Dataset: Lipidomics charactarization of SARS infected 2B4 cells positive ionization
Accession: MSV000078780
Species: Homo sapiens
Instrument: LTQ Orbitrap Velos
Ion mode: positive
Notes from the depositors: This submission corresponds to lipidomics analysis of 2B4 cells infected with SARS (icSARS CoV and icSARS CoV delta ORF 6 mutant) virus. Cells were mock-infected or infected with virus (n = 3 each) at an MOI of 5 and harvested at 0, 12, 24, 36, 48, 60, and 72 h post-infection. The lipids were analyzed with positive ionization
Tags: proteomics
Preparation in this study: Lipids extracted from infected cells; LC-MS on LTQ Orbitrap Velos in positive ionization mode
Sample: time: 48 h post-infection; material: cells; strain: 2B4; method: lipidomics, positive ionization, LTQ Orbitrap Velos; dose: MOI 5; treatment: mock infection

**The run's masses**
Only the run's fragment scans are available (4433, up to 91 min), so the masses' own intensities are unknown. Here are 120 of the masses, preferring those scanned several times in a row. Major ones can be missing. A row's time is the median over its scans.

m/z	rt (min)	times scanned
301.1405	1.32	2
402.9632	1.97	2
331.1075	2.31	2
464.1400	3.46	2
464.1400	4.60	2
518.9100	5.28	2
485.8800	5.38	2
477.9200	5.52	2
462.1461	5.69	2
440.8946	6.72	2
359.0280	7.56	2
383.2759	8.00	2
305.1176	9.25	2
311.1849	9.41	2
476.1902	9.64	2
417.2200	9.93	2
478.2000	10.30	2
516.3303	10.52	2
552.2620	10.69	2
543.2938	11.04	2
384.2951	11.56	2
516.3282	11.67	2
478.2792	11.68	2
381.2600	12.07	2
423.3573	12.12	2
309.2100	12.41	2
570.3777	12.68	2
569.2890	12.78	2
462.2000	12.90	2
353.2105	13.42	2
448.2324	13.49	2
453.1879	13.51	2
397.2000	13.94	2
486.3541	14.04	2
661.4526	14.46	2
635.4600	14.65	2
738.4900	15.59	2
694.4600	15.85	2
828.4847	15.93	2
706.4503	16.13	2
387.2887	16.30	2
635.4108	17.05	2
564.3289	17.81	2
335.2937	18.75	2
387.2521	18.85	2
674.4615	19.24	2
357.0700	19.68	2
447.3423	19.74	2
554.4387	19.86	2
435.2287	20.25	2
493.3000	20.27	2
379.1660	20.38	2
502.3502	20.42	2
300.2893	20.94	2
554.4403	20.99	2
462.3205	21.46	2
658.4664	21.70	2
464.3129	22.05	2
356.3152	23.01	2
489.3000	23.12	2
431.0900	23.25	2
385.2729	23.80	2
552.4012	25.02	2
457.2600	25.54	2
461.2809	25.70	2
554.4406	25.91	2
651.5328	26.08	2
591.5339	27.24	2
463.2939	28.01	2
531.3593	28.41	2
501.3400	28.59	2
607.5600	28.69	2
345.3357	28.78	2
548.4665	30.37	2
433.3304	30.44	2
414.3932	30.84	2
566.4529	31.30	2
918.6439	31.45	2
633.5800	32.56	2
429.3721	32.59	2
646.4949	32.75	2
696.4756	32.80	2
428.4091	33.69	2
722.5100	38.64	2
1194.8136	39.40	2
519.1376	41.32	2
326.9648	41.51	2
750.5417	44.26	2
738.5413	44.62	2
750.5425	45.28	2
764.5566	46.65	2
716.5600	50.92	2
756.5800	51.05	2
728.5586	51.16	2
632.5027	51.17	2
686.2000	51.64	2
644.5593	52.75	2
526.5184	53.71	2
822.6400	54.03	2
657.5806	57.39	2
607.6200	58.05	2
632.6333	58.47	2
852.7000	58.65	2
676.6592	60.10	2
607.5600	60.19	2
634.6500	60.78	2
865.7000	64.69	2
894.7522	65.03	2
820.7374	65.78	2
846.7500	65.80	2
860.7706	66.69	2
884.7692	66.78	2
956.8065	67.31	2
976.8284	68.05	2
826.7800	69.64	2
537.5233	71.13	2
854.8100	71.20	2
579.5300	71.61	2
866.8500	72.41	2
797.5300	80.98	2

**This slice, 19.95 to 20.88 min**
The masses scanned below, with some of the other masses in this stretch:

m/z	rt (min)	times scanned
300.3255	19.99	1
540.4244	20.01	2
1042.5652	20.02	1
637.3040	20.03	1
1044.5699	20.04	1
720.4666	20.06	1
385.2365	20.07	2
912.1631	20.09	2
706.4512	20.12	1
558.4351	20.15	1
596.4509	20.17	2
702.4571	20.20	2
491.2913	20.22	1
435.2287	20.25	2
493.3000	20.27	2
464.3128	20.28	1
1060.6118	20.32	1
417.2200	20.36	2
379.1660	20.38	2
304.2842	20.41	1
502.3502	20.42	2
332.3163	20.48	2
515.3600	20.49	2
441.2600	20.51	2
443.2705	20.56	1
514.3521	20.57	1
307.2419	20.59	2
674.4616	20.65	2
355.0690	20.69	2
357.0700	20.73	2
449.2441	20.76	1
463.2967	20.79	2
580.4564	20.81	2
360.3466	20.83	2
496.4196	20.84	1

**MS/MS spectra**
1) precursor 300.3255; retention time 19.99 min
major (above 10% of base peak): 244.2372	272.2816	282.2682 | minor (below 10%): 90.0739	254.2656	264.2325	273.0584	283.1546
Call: Ion formula C19H42NO+; adduct and structure open. A better scan would help confirm this. Some main peaks are unassigned, so the spectrum may be mixed.

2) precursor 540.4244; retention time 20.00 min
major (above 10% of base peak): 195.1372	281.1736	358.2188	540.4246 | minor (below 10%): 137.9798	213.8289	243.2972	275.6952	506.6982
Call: Tentative composition C31H58NO6+. A better scan would help confirm this.
Peak formulas, by exact mass: 540.4246: C31H58NO6+ precursor; 281.1736: C16H25O4+; 195.1372: C12H19O2+

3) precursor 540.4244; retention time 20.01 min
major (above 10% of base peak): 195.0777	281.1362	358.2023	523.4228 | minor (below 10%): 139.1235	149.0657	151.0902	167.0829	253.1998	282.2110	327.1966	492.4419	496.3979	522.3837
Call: Tentative composition C31H58NO6+. A better scan would help confirm this.

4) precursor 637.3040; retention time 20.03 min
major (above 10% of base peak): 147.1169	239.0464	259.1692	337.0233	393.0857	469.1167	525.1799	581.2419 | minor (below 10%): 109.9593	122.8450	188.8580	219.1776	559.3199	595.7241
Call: Likely formula C33H50O8P2 ([M+H]+, ion C33H51O8P2+).
Peak formulas, by exact mass: 581.2419: C29H43O8P2+ (loss of C4H8); 525.1799: C25H35O8P2+; 469.1167: C21H27O8P2+; 393.0857: C15H23O8P2+; 337.0233: C11H15O8P2+; 259.1692: C17H23O2+; 239.0464: C11H12O4P+; 147.1169: C11H15+
Ranked candidates for C33H50O8P2 [M+H]+: CC(C)(C)c1ccc(OP2(=O)OCC3(CO2)COP(=O)(Oc2ccc(C(C)(C)C)cc2C(C)(C)C)OC3)c(C(C)(C)C)c1, p=57%; none of these, p=43%

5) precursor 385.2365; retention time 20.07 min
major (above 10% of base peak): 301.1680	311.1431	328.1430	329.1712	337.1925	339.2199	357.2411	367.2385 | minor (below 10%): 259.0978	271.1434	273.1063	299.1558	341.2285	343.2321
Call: Ion formula C24H33O4+; adduct and structure open. A better scan would help confirm this. Some main peaks are unassigned, so the spectrum may be mixed.

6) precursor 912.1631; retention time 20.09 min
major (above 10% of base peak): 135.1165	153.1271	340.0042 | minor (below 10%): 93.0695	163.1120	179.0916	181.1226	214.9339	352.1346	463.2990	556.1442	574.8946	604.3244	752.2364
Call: Tentatively 3-Hydroxy-3-methylglutaryl-CoA, CC(O)(CC(=O)O)CC(=O)SCCNC(=O)CCNC(=O)C(O)C(C)(C)COP(=O)(O)OP(=O)(O)OCC1OC(n2cnc3c(N)ncnc32)C(O)C1OP(=O)(O)O or a related isomer (C27H44N7O20P3S, [M+H]+).
Peak formulas, by exact mass: 135.1165: C10H15+; 93.0695: C7H9+
Ranked candidates for C27H44N7O20P3S [M+H]+: 3-Hydroxy-3-methylglutaryl-CoA, CC(O)(CC(=O)O)CC(=O)SCCNC(=O)CCNC(=O)C(O)C(C)(C)COP(=O)(O)OP(=O)(O)OCC1OC(n2cnc3c(N)ncnc32)C(O)C1OP(=O)(O)O, p=38%; none of these, p=62%

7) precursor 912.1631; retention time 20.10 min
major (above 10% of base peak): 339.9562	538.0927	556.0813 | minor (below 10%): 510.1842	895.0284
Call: Tentatively 3-Hydroxy-3-methylglutaryl-CoA, CC(O)(CC(=O)O)CC(=O)SCCNC(=O)CCNC(=O)C(O)C(C)(C)COP(=O)(O)OP(=O)(O)OCC1OC(n2cnc3c(N)ncnc32)C(O)C1OP(=O)(O)O (C27H44N7O20P3S, [M+H]+). A better scan would help confirm this.
Ranked candidates for C27H44N7O20P3S [M+H]+: 3-Hydroxy-3-methylglutaryl-CoA, CC(O)(CC(=O)O)CC(=O)SCCNC(=O)CCNC(=O)C(O)C(C)(C)COP(=O)(O)OP(=O)(O)OCC1OC(n2cnc3c(N)ncnc32)C(O)C1OP(=O)(O)O, p=53%; 3-Hydroxyadipyl-CoA, CC(C)(COP(=O)(O)OP(=O)(O)OCC1OC(n2cnc3c(N)ncnc32)C(O)C1OP(=O)(O)O)C(O)C(=O)NCCC(=O)NCCSC(=O)CC(O)CCC(=O)O, p=5%; none of these, p=42%

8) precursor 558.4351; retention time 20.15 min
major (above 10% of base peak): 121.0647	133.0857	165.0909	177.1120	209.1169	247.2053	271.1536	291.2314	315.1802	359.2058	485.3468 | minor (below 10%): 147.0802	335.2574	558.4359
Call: Likely formula C31H56O7 ([M+NH4]+, ion C31H60NO7+).
Peak formulas, by exact mass: 558.4359: C31H60NO7+ precursor; 485.3468: C27H49O7+ (loss of C4H11N); 359.2058: C18H31O7+; 315.1802: C16H27O6+; 291.2314: C19H31O2+; 271.1536: C14H23O5+; 247.2053: C17H27O+; 209.1169: C12H17O3+; 165.0909: C10H13O2+; 147.0802: C10H11O+; 121.0647: C8H9O+

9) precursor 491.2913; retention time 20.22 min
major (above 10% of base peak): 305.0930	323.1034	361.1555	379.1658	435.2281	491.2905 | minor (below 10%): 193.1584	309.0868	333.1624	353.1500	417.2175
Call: Likely formula C28H43O5P ([M+H]+, ion C28H44O5P+).
Peak formulas, by exact mass: 491.2905: C28H44O5P+ precursor; 435.2281: C24H36O5P+ (loss of C4H8); 417.2175: C24H34O4P+ (loss of C4H10O); 379.1658: C20H28O5P+; 361.1555: C20H26O4P+; 323.1034: C16H20O5P+; 305.0930: C16H18O4P+; 193.1584: C13H21O+

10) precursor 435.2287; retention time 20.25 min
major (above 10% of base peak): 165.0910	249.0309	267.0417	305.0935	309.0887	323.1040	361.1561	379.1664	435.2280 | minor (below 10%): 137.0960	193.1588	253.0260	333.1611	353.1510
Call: Precursor loses C4H8 to 379.1664. Small ions: 165.0910 C10H13O2+, 137.0960 C9H13O+. Formula candidates: C24H36O5P+ 0.48.

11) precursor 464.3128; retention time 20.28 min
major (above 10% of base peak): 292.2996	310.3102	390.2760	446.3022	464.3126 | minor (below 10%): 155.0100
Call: [M+H]+ of LPE O-18:2, C23H46NO6P.
Peak formulas, by exact mass: 464.3126: C23H47NO6P+ precursor; 446.3022: C23H45NO5P+ (loss of H2O); 390.2760: C20H41NO4P+ (loss of C3H6O2); 310.3102: C20H40NO+; 292.2996: C20H38N+

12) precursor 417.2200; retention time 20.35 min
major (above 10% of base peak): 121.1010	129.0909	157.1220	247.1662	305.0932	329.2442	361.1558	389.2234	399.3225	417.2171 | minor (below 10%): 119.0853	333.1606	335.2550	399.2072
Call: Small ions: 157.1220 C9H17O2+, 129.0909 C7H13O2+, 121.1010 C9H13+, 119.0853 C9H11+.

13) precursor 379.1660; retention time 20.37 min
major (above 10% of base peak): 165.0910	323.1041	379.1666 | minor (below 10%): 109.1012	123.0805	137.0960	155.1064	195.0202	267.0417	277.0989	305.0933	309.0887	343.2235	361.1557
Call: Precursor loses H2O to 361.1557, C4H8 to 323.1041. Small ions: 165.0910 C10H13O2+, 155.1064 C9H15O2+, 137.0960 C9H13O+, 123.0805 C8H11O+, 109.1012 C8H13+. Formula candidates: C20H28O5P+ 0.32.

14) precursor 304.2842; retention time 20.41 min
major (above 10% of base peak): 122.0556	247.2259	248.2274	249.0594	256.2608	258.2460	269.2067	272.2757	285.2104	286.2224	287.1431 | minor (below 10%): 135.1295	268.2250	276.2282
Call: Tentative composition C17H38NO3+. A better scan would help confirm this. Some main peaks are unassigned, so the spectrum may be mixed.

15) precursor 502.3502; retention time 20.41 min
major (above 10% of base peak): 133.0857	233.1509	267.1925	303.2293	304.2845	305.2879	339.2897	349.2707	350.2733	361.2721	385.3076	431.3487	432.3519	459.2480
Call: Small ions: 133.0857 C6H13O3+. Commonly read as 133.0857 (polyethylene glycol unit), though other structures fit.

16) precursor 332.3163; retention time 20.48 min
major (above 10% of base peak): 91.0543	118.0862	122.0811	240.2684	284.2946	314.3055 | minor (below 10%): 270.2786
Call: Precursor loses H2O to 314.3055. Formula candidates: C19H42NO3+ 0.76. Top candidate: [M+H]+ of C19H41NO3. Under C19H42NO3+: fragment formulas: 314.3055 C19H40NO2+, 284.2946 C18H38NO+, 240.2684 C16H34N+, 122.0811 C4H12NO3+, 118.0862 C5H12NO2+, 91.0543 C7H7+.

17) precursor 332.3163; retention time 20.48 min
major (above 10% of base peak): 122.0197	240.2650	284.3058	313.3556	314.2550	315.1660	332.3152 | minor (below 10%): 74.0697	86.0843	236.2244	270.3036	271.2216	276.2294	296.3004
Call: Tentative composition C19H42NO3+. A better scan would help confirm this.

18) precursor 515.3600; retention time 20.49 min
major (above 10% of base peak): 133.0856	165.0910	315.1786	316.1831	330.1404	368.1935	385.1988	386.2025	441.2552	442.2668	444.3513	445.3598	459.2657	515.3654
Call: Small ions: 165.0910 C10H13O2+, 133.0856 C6H13O3+. Commonly read as 133.0856 (polyethylene glycol unit), though other structures fit.

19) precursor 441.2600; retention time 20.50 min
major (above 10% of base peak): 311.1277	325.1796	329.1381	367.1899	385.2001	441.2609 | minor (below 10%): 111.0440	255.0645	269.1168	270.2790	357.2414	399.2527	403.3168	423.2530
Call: Likely formula C27H36O5 ([M+H]+, ion C27H37O5+).
Peak formulas, by exact mass: 441.2609: C27H37O5+ precursor; 423.2530: C27H35O4+ (loss of H2O); 385.2001: C23H29O5+ (loss of C4H8); 367.1899: C23H27O4+ (loss of C4H10O); 329.1381: C19H21O5+; 325.1796: C21H25O3+; 311.1277: C19H19O4+; 269.1168: C17H17O3+; 111.0440: C6H7O2+

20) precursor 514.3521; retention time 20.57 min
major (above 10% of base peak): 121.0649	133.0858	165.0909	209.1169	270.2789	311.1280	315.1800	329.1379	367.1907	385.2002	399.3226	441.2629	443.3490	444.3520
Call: Likely formula C31H44O5 ([M+NH4]+, ion C31H48NO5+).

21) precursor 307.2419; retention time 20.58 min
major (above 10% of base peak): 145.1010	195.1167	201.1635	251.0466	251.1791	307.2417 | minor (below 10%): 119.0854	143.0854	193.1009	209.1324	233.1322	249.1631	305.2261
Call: Precursor loses C4H8 to 251.1791. Small ions: 145.1010 C11H13+, 119.0854 C9H11+.

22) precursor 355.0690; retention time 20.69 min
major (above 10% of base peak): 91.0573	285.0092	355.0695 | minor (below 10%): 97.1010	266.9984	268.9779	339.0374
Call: Reads as siloxane background ion.

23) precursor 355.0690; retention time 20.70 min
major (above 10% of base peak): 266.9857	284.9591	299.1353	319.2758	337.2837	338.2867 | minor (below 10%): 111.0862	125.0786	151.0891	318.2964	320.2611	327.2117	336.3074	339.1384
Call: Reads as siloxane background ion. A better scan would help confirm this.

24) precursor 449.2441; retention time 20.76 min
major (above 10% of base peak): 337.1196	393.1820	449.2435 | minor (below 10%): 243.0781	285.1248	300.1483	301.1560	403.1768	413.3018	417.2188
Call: Precursor loses C4H8 to 393.1820. Formula candidates: C30H34NaO2+ 0.09.

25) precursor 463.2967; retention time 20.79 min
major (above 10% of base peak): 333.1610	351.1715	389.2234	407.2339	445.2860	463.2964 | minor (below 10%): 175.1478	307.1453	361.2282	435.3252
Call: Precursor loses H2O to 445.2860, C4H8 to 407.2339. Formula candidates: C27H44O4P+ 0.29.

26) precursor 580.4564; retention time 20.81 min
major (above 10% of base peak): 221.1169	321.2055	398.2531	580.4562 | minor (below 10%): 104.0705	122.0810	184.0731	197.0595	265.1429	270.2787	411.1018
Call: Formula candidates: C34H62NO6+ 0.87. Under C34H62NO6+: assigned product ions: 398.2531 C21H36NO6+, 321.2055 C19H29O4+, 265.1429 C15H21O4+, 221.1169 C13H17O3+, 197.0595 C13H9O2+.

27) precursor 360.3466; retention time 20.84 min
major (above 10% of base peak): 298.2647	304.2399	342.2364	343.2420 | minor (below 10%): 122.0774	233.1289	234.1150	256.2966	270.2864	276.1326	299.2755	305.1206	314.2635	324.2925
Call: Tentative composition C21H46NO3+. Some main peaks are unassigned, so the spectrum may be mixed.

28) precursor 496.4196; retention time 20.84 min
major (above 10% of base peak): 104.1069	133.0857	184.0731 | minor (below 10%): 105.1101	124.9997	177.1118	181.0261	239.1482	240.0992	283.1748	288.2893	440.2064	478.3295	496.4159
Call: Small ions: 133.0857 C6H13O3+, 104.1069 C5H14NO+. Commonly read as 133.0857 (polyethylene glycol unit), 104.1069 (choline), though other structures fit.

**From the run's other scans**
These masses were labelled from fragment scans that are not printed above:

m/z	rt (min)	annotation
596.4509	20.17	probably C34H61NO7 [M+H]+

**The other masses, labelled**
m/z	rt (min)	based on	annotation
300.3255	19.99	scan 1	probably C19H42NO+ (the spectrum may be mixed)
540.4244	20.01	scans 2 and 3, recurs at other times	tentatively C31H58NO6+ (perhaps background, or a peak's tail)
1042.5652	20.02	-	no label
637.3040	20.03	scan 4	probably C33H50O8P2 [M+H]+
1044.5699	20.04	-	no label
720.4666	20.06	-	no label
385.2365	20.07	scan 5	probably C24H33O4+ (the spectrum may be mixed)
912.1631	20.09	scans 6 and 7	tentatively 3-Hydroxy-3-methylglutaryl-CoA or an isomer, C27H44N7O20P3S [M+H]+
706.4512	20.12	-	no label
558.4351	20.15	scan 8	probably C31H56O7 [M+NH4]+
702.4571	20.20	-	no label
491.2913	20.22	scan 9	probably C28H43O5P [M+H]+
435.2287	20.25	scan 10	no label
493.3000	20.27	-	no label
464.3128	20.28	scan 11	LPE O-18:2, C23H46NO6P [M+H]+
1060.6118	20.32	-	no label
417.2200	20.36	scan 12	no label
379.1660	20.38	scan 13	no label
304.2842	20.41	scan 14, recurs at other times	tentatively C17H38NO3+ (the spectrum may be mixed) (perhaps background, or a peak's tail)
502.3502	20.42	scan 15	no label
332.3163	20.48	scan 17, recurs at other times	tentatively C19H42NO3+ (perhaps background, or a peak's tail)
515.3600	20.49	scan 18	no label
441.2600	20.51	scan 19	probably C27H36O5 [M+H]+
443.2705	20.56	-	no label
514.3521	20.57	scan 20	probably C31H44O5 [M+NH4]+
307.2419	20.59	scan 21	no label
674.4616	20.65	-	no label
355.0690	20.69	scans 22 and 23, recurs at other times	probably a siloxane background ion (perhaps background, or a peak's tail)
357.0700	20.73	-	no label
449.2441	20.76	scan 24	no label
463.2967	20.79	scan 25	no label
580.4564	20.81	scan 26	no label
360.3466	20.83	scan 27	tentatively C21H46NO3+ (the spectrum may be mixed)
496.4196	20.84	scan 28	no label